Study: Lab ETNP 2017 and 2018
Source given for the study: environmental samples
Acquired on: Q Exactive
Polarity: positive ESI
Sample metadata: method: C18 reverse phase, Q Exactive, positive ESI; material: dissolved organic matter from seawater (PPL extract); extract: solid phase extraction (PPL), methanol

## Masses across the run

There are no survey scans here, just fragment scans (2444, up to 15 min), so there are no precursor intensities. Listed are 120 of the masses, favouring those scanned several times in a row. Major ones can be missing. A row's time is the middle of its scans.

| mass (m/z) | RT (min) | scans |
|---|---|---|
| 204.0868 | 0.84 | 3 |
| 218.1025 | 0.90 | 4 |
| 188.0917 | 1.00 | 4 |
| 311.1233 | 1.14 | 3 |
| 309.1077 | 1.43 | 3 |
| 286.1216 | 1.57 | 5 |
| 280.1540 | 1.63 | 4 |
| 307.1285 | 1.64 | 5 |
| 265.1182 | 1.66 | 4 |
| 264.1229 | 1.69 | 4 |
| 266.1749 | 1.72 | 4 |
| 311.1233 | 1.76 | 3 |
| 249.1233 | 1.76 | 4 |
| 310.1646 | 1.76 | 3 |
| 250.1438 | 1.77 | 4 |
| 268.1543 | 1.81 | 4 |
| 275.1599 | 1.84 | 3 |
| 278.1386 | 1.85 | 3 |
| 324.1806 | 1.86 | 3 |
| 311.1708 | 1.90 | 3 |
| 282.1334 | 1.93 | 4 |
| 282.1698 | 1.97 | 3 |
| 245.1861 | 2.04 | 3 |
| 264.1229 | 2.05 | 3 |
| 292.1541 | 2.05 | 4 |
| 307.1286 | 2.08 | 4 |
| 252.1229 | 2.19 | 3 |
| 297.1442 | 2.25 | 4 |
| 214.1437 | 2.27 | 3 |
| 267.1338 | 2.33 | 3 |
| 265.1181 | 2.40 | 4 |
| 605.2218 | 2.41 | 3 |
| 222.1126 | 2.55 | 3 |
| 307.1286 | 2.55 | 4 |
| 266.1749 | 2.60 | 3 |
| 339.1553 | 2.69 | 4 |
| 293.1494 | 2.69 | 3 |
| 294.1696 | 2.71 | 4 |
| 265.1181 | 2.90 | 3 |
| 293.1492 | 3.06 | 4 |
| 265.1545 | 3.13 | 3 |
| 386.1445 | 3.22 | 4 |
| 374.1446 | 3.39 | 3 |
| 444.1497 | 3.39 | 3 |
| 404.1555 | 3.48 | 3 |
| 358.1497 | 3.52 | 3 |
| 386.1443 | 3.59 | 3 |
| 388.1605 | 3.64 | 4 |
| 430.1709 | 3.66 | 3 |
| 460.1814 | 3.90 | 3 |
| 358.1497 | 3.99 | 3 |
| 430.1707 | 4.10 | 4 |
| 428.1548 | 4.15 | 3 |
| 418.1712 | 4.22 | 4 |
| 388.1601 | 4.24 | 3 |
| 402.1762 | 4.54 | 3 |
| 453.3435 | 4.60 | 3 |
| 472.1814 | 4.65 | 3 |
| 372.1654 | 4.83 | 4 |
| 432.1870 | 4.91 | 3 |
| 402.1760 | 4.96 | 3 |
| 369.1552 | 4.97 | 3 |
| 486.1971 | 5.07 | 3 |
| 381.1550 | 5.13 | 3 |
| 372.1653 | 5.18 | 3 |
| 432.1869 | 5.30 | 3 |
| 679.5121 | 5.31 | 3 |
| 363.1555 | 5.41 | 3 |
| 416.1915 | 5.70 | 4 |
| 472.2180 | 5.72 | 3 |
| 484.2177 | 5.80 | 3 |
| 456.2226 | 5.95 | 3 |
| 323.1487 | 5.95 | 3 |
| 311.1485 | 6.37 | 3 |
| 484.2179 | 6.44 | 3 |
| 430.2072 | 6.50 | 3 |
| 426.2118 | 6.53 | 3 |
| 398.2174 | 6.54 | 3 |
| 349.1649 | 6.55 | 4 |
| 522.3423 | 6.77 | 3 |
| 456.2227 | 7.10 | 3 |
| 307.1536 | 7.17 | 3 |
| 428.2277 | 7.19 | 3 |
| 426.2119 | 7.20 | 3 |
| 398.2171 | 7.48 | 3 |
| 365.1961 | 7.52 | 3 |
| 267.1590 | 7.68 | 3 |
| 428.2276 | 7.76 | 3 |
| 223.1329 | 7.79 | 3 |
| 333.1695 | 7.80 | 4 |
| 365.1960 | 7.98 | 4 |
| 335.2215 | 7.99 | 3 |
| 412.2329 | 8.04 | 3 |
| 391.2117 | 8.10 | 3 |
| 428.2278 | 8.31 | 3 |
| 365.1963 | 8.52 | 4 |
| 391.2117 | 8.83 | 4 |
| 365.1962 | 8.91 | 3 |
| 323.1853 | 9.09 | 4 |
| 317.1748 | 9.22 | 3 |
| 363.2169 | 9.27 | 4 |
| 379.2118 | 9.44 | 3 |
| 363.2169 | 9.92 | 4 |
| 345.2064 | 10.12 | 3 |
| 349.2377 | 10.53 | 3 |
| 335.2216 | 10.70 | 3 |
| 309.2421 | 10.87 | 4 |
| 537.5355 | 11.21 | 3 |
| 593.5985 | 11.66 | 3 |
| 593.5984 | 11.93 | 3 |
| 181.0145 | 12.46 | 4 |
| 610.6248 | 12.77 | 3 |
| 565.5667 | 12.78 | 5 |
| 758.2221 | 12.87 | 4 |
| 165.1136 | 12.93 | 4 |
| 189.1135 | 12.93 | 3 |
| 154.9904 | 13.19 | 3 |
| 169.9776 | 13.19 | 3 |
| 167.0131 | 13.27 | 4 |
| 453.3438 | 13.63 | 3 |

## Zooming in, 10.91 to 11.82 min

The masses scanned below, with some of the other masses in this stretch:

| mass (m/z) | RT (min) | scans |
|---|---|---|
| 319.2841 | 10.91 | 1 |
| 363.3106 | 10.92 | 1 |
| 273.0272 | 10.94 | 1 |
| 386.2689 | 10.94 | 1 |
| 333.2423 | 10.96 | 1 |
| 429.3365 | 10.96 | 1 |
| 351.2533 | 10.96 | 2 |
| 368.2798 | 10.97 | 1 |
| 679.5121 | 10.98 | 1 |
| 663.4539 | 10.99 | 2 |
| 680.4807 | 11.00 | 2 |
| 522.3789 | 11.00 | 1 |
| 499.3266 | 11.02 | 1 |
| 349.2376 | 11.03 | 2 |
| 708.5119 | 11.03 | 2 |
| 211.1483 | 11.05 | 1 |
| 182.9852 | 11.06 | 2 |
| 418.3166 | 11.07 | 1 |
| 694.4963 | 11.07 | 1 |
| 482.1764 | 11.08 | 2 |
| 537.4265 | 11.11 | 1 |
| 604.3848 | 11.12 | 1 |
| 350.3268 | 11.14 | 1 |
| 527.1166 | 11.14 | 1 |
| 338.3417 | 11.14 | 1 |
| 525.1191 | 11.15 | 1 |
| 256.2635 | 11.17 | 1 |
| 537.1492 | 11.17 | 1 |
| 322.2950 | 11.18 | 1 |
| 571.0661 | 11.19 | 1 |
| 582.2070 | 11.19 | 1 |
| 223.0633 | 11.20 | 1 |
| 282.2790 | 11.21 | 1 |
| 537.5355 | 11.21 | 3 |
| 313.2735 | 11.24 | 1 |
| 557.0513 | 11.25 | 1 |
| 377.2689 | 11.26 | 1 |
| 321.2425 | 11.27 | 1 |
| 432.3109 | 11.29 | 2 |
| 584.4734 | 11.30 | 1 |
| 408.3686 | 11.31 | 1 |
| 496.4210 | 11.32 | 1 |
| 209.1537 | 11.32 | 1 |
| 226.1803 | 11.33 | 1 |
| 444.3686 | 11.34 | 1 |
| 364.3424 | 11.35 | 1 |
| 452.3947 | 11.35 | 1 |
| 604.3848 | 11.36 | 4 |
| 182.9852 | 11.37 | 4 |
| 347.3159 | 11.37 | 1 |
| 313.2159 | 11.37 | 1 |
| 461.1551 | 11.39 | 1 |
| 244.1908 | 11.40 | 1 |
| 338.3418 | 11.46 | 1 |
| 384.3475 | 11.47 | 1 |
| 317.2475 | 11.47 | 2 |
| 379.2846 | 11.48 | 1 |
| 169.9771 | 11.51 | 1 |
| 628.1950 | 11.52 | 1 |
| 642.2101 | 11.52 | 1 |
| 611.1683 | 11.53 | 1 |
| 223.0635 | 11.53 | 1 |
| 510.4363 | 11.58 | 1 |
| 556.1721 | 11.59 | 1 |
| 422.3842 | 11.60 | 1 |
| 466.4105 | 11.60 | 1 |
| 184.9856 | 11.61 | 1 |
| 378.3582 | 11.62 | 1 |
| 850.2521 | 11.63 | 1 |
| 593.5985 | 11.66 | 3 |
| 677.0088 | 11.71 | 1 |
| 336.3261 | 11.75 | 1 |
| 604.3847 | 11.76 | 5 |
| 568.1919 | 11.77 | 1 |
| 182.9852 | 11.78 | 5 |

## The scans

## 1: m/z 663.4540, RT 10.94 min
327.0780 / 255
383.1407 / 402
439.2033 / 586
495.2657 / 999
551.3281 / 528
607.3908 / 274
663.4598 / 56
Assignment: Level 2: Tris(2,4-di-tert-butylphenyl)phosphate | C42H63O4P | [M+H]+ | CC(C)(C)c1ccc(OP(=O)(Oc2ccc(C(C)(C)C)cc2C(C)(C)C)Oc2ccc(C(C)(C)C)cc2C(C)(C)C)c(C(C)(C)C)c1 A positional isomer or stereoisomer could give the same spectrum.
Peak formulas, by exact mass:
- m/z 663.4598 precursor
- m/z 607.3908 C38H56O4P+
- m/z 551.3281 C34H48O4P+
- m/z 495.2657 C30H40O4P+
- m/z 439.2033 C26H32O4P+
- m/z 383.1407 C22H24O4P+

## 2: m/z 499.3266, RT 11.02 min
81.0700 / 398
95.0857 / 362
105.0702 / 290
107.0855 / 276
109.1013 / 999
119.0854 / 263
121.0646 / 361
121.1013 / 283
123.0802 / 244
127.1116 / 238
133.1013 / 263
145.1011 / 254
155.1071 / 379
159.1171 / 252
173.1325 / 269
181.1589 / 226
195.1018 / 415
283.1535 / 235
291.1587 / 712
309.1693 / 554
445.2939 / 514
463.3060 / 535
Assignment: Ion C27H47O8+, likely [M+H]+ of C27H46O8; structure open.
Peak formulas, by exact mass:
- m/z 463.3060 C27H43O6+
- m/z 445.2939 C27H41O5+
- m/z 309.1693 C17H25O5+
- m/z 283.1535 C15H23O5+
- m/z 195.1018 C11H15O3+
- m/z 181.1589 C12H21O+
- m/z 173.1325 C13H17+
- m/z 159.1171 C12H15+
- m/z 155.1071 C9H15O2+
- m/z 127.1116 C8H15O+
- m/z 123.0802 C8H11O+
- m/z 121.1013 C9H13+
- m/z 121.0646 C8H9O+
- m/z 119.0854 C9H11+
- m/z 109.1013 C8H13+
- m/z 107.0855 C8H11+
- m/z 105.0702 C8H9+
- m/z 95.0857 C7H11+
- m/z 81.0700 C6H9+

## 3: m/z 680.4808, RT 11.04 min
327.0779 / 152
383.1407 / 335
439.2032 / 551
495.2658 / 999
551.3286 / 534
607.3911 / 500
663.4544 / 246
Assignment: Elutes with scan 1, and together they fit one molecule, C42H63O4P, as [M+H]+ there and [M+NH4]+ here. [M+NH4]+ of C42H63O4P, probably Tris(2,4-di-tert-butylphenyl)phosphate, CC(C)(C)c1ccc(OP(=O)(Oc2ccc(C(C)(C)C)cc2C(C)(C)C)Oc2ccc(C(C)(C)C)cc2C(C)(C)C)c(C(C)(C)C)c1.
Peak formulas, by exact mass:
- m/z 663.4544 C42H64O4P+
- m/z 607.3911 C38H56O4P+
- m/z 551.3286 C34H48O4P+
- m/z 495.2658 C30H40O4P+
- m/z 439.2032 C26H32O4P+
- m/z 383.1407 C22H24O4P+
- m/z 327.0779 C18H16O4P+
Possible structures for C42H63O4P [M+NH4]+ (probability):
- Tris(2,4-di-tert-butylphenyl)phosphate, CC(C)(C)c1ccc(OP(=O)(Oc2ccc(C(C)(C)C)cc2C(C)(C)C)Oc2ccc(C(C)(C)C)cc2C(C)(C)C)c(C(C)(C)C)c1, p=84%
- not listed, p=16%

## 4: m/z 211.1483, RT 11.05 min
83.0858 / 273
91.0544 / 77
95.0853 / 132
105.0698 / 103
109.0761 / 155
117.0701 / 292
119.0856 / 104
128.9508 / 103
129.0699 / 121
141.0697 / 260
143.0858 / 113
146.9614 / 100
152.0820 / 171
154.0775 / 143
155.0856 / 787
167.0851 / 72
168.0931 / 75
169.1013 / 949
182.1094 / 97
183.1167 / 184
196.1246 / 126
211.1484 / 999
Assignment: The ion is C16H19+.
Peak formulas, by exact mass:
- m/z 211.1484 precursor
- m/z 196.1246 C15H16+•
- m/z 183.1167 C14H15+
- m/z 182.1094 C14H14+•
- m/z 169.1013 C13H13+
- m/z 167.0851 C13H11+
- m/z 155.0856 C12H11+
- m/z 154.0775 C12H10+•
- m/z 143.0858 C11H11+
- m/z 141.0697 C11H9+
- m/z 129.0699 C10H9+
- m/z 119.0856 C9H11+
- m/z 117.0701 C9H9+
- m/z 105.0698 C8H9+
- m/z 95.0853 C7H11+
- m/z 91.0544 C7H7+
- m/z 83.0858 C6H11+

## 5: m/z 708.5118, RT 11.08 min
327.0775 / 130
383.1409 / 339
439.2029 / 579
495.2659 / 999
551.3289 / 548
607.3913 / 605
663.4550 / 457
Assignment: Neutral losses: C2H7N to 663.4550. Formula candidates: C44H71NO4P+ 0.15.

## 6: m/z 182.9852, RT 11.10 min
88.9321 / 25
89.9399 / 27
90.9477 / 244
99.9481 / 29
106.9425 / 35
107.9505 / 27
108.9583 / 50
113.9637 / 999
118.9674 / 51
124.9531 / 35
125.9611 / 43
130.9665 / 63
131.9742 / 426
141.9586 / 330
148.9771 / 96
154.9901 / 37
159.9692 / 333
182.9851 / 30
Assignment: Reads as iron adduct ion (FeC5H7N2O2+).

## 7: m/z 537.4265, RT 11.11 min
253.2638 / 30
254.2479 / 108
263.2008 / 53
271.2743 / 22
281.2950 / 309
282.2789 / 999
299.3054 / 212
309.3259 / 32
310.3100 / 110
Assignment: Level 4: C31H57N2O5+.
Peak formulas, by exact mass:
- m/z 310.3100 C20H40NO+
- m/z 299.3054 C18H39N2O+
- m/z 282.2789 C18H36NO+
- m/z 281.2950 C18H37N2+
- m/z 263.2008 C17H27O2+
- m/z 254.2479 C16H32NO+

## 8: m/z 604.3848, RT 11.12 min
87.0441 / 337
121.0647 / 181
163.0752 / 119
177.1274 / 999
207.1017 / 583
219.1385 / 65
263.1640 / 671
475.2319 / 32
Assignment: [M+NH4]+ of C34H50O8, probably Cc1cc(CCC(=O)OCCOCCOCCOC(=O)CCc2cc(C)c(O)c(C(C)(C)C)c2)cc(C(C)(C)C)c1O.
Peak formulas, by exact mass:
- m/z 263.1640 C16H23O3+ (*CCOC(=O)CCc1cc(C)c(O)c(C(C)(C)C)c1)
- m/z 219.1385 C14H19O2+ (*C(=O)CCc1cc(C)c(O)c(C(C)(C)C)c1)
- m/z 207.1017 C12H15O3+
- m/z 177.1274 C12H17O+ (*Cc1cc(C)c(O)c(C(C)(C)C)c1)
- m/z 163.0752 C10H11O2+
- m/z 121.0647 C8H9O+
- m/z 87.0441 C4H7O2+
Possible structures for C34H50O8 [M+NH4]+ (probability):
- Cc1cc(CCC(=O)OCCOCCOCCOC(=O)CCc2cc(C)c(O)c(C(C)(C)C)c2)cc(C(C)(C)C)c1O, p=85%
- not listed, p=15%

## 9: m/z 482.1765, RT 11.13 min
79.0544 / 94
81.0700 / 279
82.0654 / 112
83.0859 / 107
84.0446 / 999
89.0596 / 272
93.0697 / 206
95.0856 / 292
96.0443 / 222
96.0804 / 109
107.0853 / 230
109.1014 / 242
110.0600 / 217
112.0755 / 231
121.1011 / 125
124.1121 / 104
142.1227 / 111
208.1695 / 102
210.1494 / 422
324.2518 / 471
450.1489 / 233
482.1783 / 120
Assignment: Neutral losses: CH4O to 450.1489. Small ions: 142.1227 C8H16NO+, 124.1121 C8H14N+, 121.1011 C9H13+, 112.0755 C6H10NO+, 110.0600 C6H8NO+, 109.1014 C8H13+, 107.0853 C8H11+, 96.0804 C6H10N+, 96.0443 C5H6NO+, 95.0856 C7H11+, 93.0697 C7H9+, 89.0596 C4H9O2+, 84.0446 C4H6NO+, 83.0859 C6H11+, 82.0654 C5H8N+, 81.0700 C6H9+, 79.0544 C6H7+.

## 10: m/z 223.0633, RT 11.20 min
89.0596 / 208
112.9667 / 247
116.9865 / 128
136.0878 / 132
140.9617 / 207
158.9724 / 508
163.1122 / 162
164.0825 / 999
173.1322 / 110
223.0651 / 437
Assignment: Small ions: 89.0596 C4H9O2+.

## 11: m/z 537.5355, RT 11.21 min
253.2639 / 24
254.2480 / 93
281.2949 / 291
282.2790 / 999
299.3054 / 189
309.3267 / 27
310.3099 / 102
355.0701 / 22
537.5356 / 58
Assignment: [M+H]+ of C34H68N2O2; a weak lead is N-[2-(hexadecanoylamino)ethyl]hexadecanamide, CCCCCCCCCCCCCCCC(=O)NCCNC(=O)CCCCCCCCCCCCCCC or something close to it. Likely class: Fatty Acyls.
Peak formulas, by exact mass:
- m/z 537.5356 precursor
- m/z 310.3099 C20H40NO+
- m/z 299.3054 C18H39N2O+
- m/z 282.2790 C18H36NO+
- m/z 281.2949 C18H37N2+
- m/z 254.2480 C16H32NO+

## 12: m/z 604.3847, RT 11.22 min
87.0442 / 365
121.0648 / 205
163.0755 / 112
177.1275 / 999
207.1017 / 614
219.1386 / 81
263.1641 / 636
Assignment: [M+NH4]+ of C34H50O8, probably Cc1cc(CCC(=O)OCCOCCOCCOC(=O)CCc2cc(C)c(O)c(C(C)(C)C)c2)cc(C(C)(C)C)c1O. Likely class: Benzene and substituted derivatives.
Peak formulas, by exact mass:
- m/z 263.1641 C16H23O3+ (*CCOC(=O)CCc1cc(C)c(O)c(C(C)(C)C)c1)
- m/z 219.1386 C14H19O2+ (*C(=O)CCc1cc(C)c(O)c(C(C)(C)C)c1)
- m/z 207.1017 C12H15O3+
- m/z 177.1275 C12H17O+ (*Cc1cc(C)c(O)c(C(C)(C)C)c1)
- m/z 163.0755 C10H11O2+
- m/z 121.0648 C8H9O+
- m/z 87.0442 C4H7O2+
Possible structures for C34H50O8 [M+NH4]+ (probability):
- Cc1cc(CCC(=O)OCCOCCOCCOC(=O)CCc2cc(C)c(O)c(C(C)(C)C)c2)cc(C(C)(C)C)c1O, p=85%
- not listed, p=15%

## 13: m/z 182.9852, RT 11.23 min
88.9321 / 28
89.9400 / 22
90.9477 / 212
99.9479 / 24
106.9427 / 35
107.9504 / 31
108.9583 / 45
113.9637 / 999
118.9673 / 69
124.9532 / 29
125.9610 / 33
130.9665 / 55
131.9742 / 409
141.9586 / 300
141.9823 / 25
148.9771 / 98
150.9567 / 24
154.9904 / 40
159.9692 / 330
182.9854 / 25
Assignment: Reads as iron adduct ion (FeC5H7N2O2+).

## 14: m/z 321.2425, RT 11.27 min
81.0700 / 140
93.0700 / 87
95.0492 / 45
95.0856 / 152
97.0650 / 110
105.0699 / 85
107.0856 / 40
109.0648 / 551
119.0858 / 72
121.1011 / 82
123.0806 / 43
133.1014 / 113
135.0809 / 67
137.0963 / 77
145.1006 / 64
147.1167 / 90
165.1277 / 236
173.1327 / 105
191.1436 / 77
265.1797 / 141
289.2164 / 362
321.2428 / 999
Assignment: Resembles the [M+H]+ spectrum of FA 18:3 methyl ester (m/z 293.2475); the precursor differs by +CO. Formula C20H32O3, [M+H]+. The formula is firmer than the structure.
Peak formulas, by exact mass:
- m/z 321.2428 precursor
- m/z 289.2164 C19H29O2+
- m/z 191.1436 C13H19O+
- m/z 173.1327 C13H17+
- m/z 165.1277 C11H17O+
- m/z 147.1167 C11H15+
- m/z 137.0963 C9H13O+
- m/z 123.0806 C8H11O+
- m/z 121.1011 C9H13+
- m/z 119.0858 C9H11+
- m/z 109.0648 C7H9O+
- m/z 107.0856 C8H11+
- m/z 105.0699 C8H9+
- m/z 97.0650 C6H9O+
- m/z 95.0856 C7H11+
- m/z 95.0492 C6H7O+
- m/z 93.0700 C7H9+
- m/z 81.0700 C6H9+

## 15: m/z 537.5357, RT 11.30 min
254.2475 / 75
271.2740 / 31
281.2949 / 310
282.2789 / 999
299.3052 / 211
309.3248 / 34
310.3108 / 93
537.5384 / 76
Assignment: [M+H]+ of C34H68N2O2; a weak lead is N-[2-(hexadecanoylamino)ethyl]hexadecanamide, CCCCCCCCCCCCCCCC(=O)NCCNC(=O)CCCCCCCCCCCCCCC or something close to it.
Peak formulas, by exact mass:
- m/z 537.5384 precursor
- m/z 310.3108 C20H40NO+
- m/z 299.3052 C18H39N2O+
- m/z 282.2789 C18H36NO+
- m/z 281.2949 C18H37N2+
- m/z 254.2475 C16H32NO+

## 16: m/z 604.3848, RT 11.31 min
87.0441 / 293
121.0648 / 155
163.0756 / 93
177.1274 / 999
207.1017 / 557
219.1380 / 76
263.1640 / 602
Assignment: [M+NH4]+ of C34H50O8, probably Cc1cc(CCC(=O)OCCOCCOCCOC(=O)CCc2cc(C)c(O)c(C(C)(C)C)c2)cc(C(C)(C)C)c1O. Likely class: Benzene and substituted derivatives.
Peak formulas, by exact mass:
- m/z 263.1640 C16H23O3+ (*CCOC(=O)CCc1cc(C)c(O)c(C(C)(C)C)c1)
- m/z 219.1380 C14H19O2+ (*C(=O)CCc1cc(C)c(O)c(C(C)(C)C)c1)
- m/z 207.1017 C12H15O3+
- m/z 177.1274 C12H17O+ (*Cc1cc(C)c(O)c(C(C)(C)C)c1)
- m/z 163.0756 C10H11O2+
- m/z 121.0648 C8H9O+
- m/z 87.0441 C4H7O2+
Possible structures for C34H50O8 [M+NH4]+ (probability):
- Cc1cc(CCC(=O)OCCOCCOCCOC(=O)CCc2cc(C)c(O)c(C(C)(C)C)c2)cc(C(C)(C)C)c1O, p=85%
- not listed, p=15%

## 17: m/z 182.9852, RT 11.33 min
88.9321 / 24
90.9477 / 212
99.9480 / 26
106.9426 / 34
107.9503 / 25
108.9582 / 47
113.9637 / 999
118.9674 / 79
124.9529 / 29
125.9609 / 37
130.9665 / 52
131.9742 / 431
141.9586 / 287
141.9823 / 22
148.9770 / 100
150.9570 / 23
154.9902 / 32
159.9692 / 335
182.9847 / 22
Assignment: Reads as iron adduct ion (FeC5H7N2O2+).

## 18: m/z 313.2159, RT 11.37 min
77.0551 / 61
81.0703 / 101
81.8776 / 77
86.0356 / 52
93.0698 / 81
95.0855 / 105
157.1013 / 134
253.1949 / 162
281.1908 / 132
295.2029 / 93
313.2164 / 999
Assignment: The ion is C21H29O2+.
Peak formulas, by exact mass:
- m/z 313.2164 precursor
- m/z 281.1908 C20H25O+
- m/z 253.1949 C19H25+
- m/z 95.0855 C7H11+
- m/z 93.0698 C7H9+
- m/z 81.0703 C6H9+

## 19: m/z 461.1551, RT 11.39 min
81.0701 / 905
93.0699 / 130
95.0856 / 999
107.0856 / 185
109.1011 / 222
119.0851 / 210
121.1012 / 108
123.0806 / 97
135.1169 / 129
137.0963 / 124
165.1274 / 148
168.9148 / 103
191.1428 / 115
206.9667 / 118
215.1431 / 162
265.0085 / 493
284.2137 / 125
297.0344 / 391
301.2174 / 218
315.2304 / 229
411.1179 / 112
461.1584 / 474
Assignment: Small ions: 165.1274 C11H17O+, 137.0963 C9H13O+, 135.1169 C10H15+, 123.0806 C8H11O+, 121.1012 C9H13+, 119.0851 C9H11+, 109.1011 C8H13+, 107.0856 C8H11+, 95.0856 C7H11+, 93.0699 C7H9+, 81.0701 C6H9+. Formula candidates: C22H30BrN4O2+ 0.27.

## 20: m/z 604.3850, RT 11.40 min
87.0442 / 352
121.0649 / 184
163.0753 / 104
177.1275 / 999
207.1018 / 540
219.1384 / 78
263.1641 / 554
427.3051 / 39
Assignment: [M+NH4]+ of C34H50O8, probably Cc1cc(CCC(=O)OCCOCCOCCOC(=O)CCc2cc(C)c(O)c(C(C)(C)C)c2)cc(C(C)(C)C)c1O. Likely class: Benzene and substituted derivatives.
Peak formulas, by exact mass:
- m/z 263.1641 C16H23O3+ (*CCOC(=O)CCc1cc(C)c(O)c(C(C)(C)C)c1)
- m/z 219.1384 C14H19O2+ (*C(=O)CCc1cc(C)c(O)c(C(C)(C)C)c1)
- m/z 207.1018 C12H15O3+
- m/z 177.1275 C12H17O+ (*Cc1cc(C)c(O)c(C(C)(C)C)c1)
- m/z 163.0753 C10H11O2+
- m/z 121.0649 C8H9O+
- m/z 87.0442 C4H7O2+
Possible structures for C34H50O8 [M+NH4]+ (probability):
- Cc1cc(CCC(=O)OCCOCCOCCOC(=O)CCc2cc(C)c(O)c(C(C)(C)C)c2)cc(C(C)(C)C)c1O, p=85%
- not listed, p=15%

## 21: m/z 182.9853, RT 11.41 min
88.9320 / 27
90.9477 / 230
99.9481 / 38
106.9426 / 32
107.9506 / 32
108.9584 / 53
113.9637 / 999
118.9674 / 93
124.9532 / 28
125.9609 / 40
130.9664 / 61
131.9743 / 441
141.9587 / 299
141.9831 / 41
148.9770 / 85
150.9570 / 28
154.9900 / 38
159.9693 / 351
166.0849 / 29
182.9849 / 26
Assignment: Reads as iron adduct ion (FeC5H7N2O2+).

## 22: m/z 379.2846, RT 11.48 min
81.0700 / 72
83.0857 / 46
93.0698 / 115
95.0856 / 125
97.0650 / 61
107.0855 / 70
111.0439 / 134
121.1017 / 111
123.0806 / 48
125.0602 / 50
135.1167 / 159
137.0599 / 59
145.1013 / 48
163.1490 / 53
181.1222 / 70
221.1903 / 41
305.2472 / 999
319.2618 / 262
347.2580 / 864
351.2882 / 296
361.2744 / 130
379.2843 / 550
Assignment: The ion is C23H39O4+.
Peak formulas, by exact mass:
- m/z 379.2843 precursor
- m/z 361.2744 C23H37O3+
- m/z 351.2882 C22H39O3+
- m/z 347.2580 C22H35O3+
- m/z 305.2472 C20H33O2+
- m/z 221.1903 C15H25O+
- m/z 181.1222 C11H17O2+
- m/z 163.1490 C12H19+
- m/z 137.0599 C8H9O2+
- m/z 135.1167 C10H15+
- m/z 125.0602 C7H9O2+
- m/z 123.0806 C8H11O+
- m/z 121.1017 C9H13+
- m/z 111.0439 C6H7O2+
- m/z 107.0855 C8H11+
- m/z 97.0650 C6H9O+
- m/z 95.0856 C7H11+
- m/z 93.0698 C7H9+
- m/z 83.0857 C6H11+
- m/z 81.0700 C6H9+

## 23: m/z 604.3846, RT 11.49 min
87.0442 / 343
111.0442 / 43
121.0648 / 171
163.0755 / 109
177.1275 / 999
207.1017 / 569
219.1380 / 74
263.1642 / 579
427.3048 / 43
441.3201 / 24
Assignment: [M+NH4]+ of C34H50O8, probably Cc1cc(CCC(=O)OCCOCCOCCOC(=O)CCc2cc(C)c(O)c(C(C)(C)C)c2)cc(C(C)(C)C)c1O. Likely class: Benzene and substituted derivatives.
Peak formulas, by exact mass:
- m/z 427.3048 C24H43O6+
- m/z 263.1642 C16H23O3+ (*CCOC(=O)CCc1cc(C)c(O)c(C(C)(C)C)c1)
- m/z 219.1380 C14H19O2+ (*C(=O)CCc1cc(C)c(O)c(C(C)(C)C)c1)
- m/z 207.1017 C12H15O3+
- m/z 177.1275 C12H17O+ (*Cc1cc(C)c(O)c(C(C)(C)C)c1)
- m/z 163.0755 C10H11O2+
- m/z 121.0648 C8H9O+
- m/z 111.0442 C6H7O2+
- m/z 87.0442 C4H7O2+
Possible structures for C34H50O8 [M+NH4]+ (probability):
- Cc1cc(CCC(=O)OCCOCCOCCOC(=O)CCc2cc(C)c(O)c(C(C)(C)C)c2)cc(C(C)(C)C)c1O, p=84%
- not listed, p=16%

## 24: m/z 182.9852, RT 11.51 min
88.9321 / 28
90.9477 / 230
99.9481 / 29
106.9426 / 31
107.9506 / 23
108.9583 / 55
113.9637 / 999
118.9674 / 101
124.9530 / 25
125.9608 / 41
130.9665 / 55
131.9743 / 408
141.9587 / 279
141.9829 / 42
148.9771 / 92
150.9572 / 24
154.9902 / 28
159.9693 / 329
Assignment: Reads as iron adduct ion (FeC5H7N2O2+).

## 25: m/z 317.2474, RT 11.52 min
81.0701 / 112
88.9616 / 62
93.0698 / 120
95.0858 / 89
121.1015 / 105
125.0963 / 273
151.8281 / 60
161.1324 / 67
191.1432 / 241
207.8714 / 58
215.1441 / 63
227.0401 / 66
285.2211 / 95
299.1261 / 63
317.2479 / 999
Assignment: Best ion formula, uncertain: C21H33O2+.
Peak formulas, by exact mass:
- m/z 317.2479 precursor
- m/z 285.2211 C20H29O+
- m/z 215.1441 C15H19O+
- m/z 191.1432 C13H19O+
- m/z 161.1324 C12H17+
- m/z 125.0963 C8H13O+
- m/z 121.1015 C9H13+
- m/z 95.0858 C7H11+
- m/z 93.0698 C7H9+
- m/z 81.0701 C6H9+
Possible structures for C21H32O2 [M+H]+ (probability):
- COC(C)C1=C(C=CC(C)=CC=CC(C)=CCO)C(C)(C)CC1, p=19%
- pregnenolone, CC(=O)C1CCC2C3CC=C4CC(O)CCC4(C)C3CCC12C, p=4%
- not listed, p=77%

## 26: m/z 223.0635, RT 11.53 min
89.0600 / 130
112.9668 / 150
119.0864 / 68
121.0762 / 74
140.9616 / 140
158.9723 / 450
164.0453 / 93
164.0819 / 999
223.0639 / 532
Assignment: Small ions: 121.0762 C7H9N2+, 89.0600 C4H9O2+.

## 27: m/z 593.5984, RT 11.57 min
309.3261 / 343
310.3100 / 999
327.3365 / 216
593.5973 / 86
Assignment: [M+H]+ of C38H76N2O2; probably CCCCCCCCCCCCCCCCCC(=O)NCCNC(=O)CCCCCCCCCCCCCCCCC or a near isomer. Likely class: Fatty Acyls.
Peak formulas, by exact mass:
- m/z 593.5973 precursor
- m/z 327.3365 C20H43N2O+
- m/z 310.3100 C20H40NO+
- m/z 309.3261 C20H41N2+

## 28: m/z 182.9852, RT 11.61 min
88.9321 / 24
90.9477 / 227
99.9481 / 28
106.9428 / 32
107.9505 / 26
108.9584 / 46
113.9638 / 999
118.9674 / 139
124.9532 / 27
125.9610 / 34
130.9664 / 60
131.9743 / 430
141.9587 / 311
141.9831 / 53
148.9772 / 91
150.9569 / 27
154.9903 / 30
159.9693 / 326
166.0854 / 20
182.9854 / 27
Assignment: Reads as iron adduct ion (FeC5H7N2O2+).

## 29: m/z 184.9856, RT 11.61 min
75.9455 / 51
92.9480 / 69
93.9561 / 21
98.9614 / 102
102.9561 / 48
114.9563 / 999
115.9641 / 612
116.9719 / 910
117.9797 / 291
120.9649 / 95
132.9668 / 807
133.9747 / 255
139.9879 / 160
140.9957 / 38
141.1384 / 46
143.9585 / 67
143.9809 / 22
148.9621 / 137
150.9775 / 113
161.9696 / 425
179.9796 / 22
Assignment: Likely inorganic or metal-containing ion.

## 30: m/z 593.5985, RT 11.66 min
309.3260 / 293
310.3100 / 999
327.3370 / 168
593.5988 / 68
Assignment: [M+H]+ of C38H76N2O2; probably CCCCCCCCCCCCCCCCCC(=O)NCCNC(=O)CCCCCCCCCCCCCCCCC or a near isomer. Likely class: Fatty Acyls.
Peak formulas, by exact mass:
- m/z 593.5988 precursor
- m/z 327.3370 C20H43N2O+
- m/z 310.3100 C20H40NO+
- m/z 309.3260 C20H41N2+

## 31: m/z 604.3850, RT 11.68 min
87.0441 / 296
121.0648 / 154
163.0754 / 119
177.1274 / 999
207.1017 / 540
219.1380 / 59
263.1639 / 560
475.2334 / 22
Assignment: [M+NH4]+ of C34H50O8, probably Cc1cc(CCC(=O)OCCOCCOCCOC(=O)CCc2cc(C)c(O)c(C(C)(C)C)c2)cc(C(C)(C)C)c1O. Likely class: Benzene and substituted derivatives.
Peak formulas, by exact mass:
- m/z 263.1639 C16H23O3+ (*CCOC(=O)CCc1cc(C)c(O)c(C(C)(C)C)c1)
- m/z 219.1380 C14H19O2+ (*C(=O)CCc1cc(C)c(O)c(C(C)(C)C)c1)
- m/z 207.1017 C12H15O3+
- m/z 177.1274 C12H17O+ (*Cc1cc(C)c(O)c(C(C)(C)C)c1)
- m/z 163.0754 C10H11O2+
- m/z 121.0648 C8H9O+
- m/z 87.0441 C4H7O2+
Possible structures for C34H50O8 [M+NH4]+ (probability):
- Cc1cc(CCC(=O)OCCOCCOCCOC(=O)CCc2cc(C)c(O)c(C(C)(C)C)c2)cc(C(C)(C)C)c1O, p=85%
- not listed, p=15%

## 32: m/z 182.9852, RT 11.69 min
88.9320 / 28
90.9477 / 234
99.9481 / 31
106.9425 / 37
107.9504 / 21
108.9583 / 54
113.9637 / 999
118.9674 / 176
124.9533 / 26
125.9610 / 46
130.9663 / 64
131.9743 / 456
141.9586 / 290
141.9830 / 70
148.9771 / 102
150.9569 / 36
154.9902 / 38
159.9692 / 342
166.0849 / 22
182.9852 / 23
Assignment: Reads as iron adduct ion (FeC5H7N2O2+).

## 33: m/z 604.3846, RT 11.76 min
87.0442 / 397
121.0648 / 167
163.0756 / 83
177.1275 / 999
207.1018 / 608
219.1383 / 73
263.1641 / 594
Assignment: [M+NH4]+ of C34H50O8, probably Cc1cc(CCC(=O)OCCOCCOCCOC(=O)CCc2cc(C)c(O)c(C(C)(C)C)c2)cc(C(C)(C)C)c1O. Likely class: Benzene and substituted derivatives.
Peak formulas, by exact mass:
- m/z 263.1641 C16H23O3+ (*CCOC(=O)CCc1cc(C)c(O)c(C(C)(C)C)c1)
- m/z 219.1383 C14H19O2+ (*C(=O)CCc1cc(C)c(O)c(C(C)(C)C)c1)
- m/z 207.1018 C12H15O3+
- m/z 177.1275 C12H17O+ (*Cc1cc(C)c(O)c(C(C)(C)C)c1)
- m/z 163.0756 C10H11O2+
- m/z 121.0648 C8H9O+
- m/z 87.0442 C4H7O2+
Possible structures for C34H50O8 [M+NH4]+ (probability):
- Cc1cc(CCC(=O)OCCOCCOCCOC(=O)CCc2cc(C)c(O)c(C(C)(C)C)c2)cc(C(C)(C)C)c1O, p=85%
- not listed, p=15%

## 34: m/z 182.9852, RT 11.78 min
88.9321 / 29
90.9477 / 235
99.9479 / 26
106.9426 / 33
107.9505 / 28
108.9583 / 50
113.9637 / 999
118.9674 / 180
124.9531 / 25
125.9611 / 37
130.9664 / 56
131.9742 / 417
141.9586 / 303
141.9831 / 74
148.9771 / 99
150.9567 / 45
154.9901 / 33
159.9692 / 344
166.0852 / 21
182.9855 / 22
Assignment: Reads as iron adduct ion (FeC5H7N2O2+).

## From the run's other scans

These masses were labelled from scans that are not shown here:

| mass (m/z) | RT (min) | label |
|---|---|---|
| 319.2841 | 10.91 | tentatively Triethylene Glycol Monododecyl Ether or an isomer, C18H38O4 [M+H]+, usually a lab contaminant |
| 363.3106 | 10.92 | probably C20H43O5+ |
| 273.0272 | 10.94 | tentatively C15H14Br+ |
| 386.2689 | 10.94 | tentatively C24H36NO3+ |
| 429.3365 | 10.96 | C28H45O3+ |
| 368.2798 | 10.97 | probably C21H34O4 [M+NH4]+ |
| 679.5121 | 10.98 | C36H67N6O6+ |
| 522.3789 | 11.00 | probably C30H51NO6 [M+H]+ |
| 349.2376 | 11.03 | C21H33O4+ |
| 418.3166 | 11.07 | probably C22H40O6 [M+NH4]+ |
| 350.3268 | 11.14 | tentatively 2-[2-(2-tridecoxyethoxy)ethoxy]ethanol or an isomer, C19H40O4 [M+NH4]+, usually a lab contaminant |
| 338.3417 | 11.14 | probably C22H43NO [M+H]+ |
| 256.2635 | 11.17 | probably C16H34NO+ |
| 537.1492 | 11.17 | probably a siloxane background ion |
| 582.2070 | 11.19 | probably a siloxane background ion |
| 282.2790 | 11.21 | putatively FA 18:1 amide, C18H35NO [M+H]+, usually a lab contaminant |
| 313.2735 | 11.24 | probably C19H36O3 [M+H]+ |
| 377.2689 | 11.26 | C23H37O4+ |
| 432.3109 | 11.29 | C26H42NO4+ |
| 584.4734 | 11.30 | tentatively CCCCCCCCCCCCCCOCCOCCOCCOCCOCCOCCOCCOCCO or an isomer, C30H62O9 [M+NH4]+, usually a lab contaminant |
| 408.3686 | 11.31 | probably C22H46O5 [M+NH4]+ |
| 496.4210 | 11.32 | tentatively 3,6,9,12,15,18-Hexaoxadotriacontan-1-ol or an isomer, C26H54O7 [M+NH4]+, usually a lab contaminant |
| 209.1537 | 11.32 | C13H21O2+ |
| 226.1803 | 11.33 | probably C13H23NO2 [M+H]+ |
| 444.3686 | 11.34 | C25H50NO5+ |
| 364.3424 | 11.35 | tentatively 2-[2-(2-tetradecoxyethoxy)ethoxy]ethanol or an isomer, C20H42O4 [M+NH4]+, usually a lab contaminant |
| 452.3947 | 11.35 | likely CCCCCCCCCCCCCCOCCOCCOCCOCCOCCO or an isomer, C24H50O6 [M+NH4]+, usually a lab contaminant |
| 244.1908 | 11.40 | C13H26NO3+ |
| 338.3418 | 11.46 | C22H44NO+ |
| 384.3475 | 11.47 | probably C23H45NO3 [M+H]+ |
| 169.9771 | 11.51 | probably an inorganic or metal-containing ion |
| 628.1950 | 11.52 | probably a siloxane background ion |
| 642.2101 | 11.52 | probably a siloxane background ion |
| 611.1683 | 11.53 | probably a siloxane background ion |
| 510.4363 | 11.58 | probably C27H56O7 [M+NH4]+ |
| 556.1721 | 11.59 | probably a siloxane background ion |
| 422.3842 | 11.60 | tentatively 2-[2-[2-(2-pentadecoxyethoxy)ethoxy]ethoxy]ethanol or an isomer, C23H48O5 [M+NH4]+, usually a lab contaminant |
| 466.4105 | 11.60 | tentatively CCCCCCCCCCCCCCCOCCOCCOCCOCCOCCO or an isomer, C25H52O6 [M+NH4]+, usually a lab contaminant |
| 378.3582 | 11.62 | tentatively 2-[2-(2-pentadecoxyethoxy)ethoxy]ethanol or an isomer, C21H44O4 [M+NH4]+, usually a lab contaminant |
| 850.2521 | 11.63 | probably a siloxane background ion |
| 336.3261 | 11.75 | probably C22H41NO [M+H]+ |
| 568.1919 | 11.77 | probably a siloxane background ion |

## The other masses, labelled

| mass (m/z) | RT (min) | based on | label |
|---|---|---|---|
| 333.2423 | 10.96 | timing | probably [M+H-H2O]+ of the molecule that gives 368.2798 (C21H34O4) |
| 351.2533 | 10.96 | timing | probably [M+H]+ of the molecule that gives 368.2798 (C21H34O4) |
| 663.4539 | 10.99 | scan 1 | putatively Tris(2,4-di-tert-butylphenyl)phosphate, C42H63O4P [M+H]+, usually a lab contaminant |
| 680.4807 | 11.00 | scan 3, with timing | probably [M+NH4]+ of the molecule that gives 663.4539 (putatively Tris(2,4-di-tert-butylphenyl)phosphate), usually a lab contaminant |
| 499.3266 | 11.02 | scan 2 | probably C27H46O8 [M+H]+ |
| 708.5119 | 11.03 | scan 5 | no label |
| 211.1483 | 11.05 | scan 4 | C16H19+ |
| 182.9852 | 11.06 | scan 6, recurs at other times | probably an iron adduct ion (perhaps background, or a peak's tail) |
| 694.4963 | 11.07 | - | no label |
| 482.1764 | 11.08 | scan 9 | no label |
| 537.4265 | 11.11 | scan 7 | C31H57N2O5+ |
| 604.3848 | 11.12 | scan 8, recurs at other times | likely Cc1cc(CCC(=O)OCCOCCOCCOC(=O)CCc2cc(C)c(O)c(C(C)(C)C)c2)cc(C(C)(C)C)c1O, C34H50O8 [M+NH4]+, usually a lab contaminant (perhaps background, or a peak's tail) |
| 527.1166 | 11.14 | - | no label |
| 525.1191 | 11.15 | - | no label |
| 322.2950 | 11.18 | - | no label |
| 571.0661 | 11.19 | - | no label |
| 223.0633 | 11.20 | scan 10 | no label |
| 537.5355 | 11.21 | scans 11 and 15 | tentatively N-[2-(hexadecanoylamino)ethyl]hexadecanamide or an isomer, C34H68N2O2 [M+H]+, usually a lab contaminant |
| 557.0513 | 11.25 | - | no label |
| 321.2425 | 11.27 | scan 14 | probably C20H32O3 [M+H]+ |
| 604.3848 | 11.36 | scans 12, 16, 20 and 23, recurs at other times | likely Cc1cc(CCC(=O)OCCOCCOCCOC(=O)CCc2cc(C)c(O)c(C(C)(C)C)c2)cc(C(C)(C)C)c1O, C34H50O8 [M+NH4]+, usually a lab contaminant (perhaps background, or a peak's tail) |
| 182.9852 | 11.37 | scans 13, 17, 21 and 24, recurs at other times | probably an iron adduct ion (perhaps background, or a peak's tail) |
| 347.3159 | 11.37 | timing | probably [M+H]+ of the molecule that gives 364.3424 (tentatively 2-[2-(2-tetradecoxyethoxy)ethoxy]ethanol or an isomer), usually a lab contaminant |
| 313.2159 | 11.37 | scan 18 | C21H29O2+ |
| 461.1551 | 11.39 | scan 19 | no label |
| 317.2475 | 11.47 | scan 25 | tentatively C21H33O2+ |
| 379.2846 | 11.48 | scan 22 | C23H39O4+ |
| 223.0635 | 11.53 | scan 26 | no label |
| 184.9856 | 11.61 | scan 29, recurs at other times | probably an inorganic or metal-containing ion (perhaps background, or a peak's tail) |
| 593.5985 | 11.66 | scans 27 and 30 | likely CCCCCCCCCCCCCCCCCC(=O)NCCNC(=O)CCCCCCCCCCCCCCCCC or an isomer, C38H76N2O2 [M+H]+, usually a lab contaminant |
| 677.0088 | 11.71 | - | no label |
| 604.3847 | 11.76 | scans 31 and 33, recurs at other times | likely Cc1cc(CCC(=O)OCCOCCOCCOC(=O)CCc2cc(C)c(O)c(C(C)(C)C)c2)cc(C(C)(C)C)c1O, C34H50O8 [M+NH4]+, usually a lab contaminant (perhaps background, or a peak's tail) |
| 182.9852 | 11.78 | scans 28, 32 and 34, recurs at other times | probably an iron adduct ion (perhaps background, or a peak's tail) |

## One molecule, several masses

- At 10.97 min, 3 masses probably come from one molecule, C21H34O4: 368.2798 [M+NH4]+, 351.2533 [M+H]+ and 333.2423 [M+H-H2O]+.
- At 10.99 min, 2 masses probably come from one molecule, putatively Tris(2,4-di-tert-butylphenyl)phosphate (C42H63O4P), usually a lab contaminant: 663.4539 [M+H]+ and 680.4807 [M+NH4]+.
- At 11.35 min, 2 masses probably come from one molecule, tentatively 2-[2-(2-tetradecoxyethoxy)ethoxy]ethanol or an isomer (C20H42O4), usually a lab contaminant: 364.3424 [M+NH4]+ and 347.3159 [M+H]+.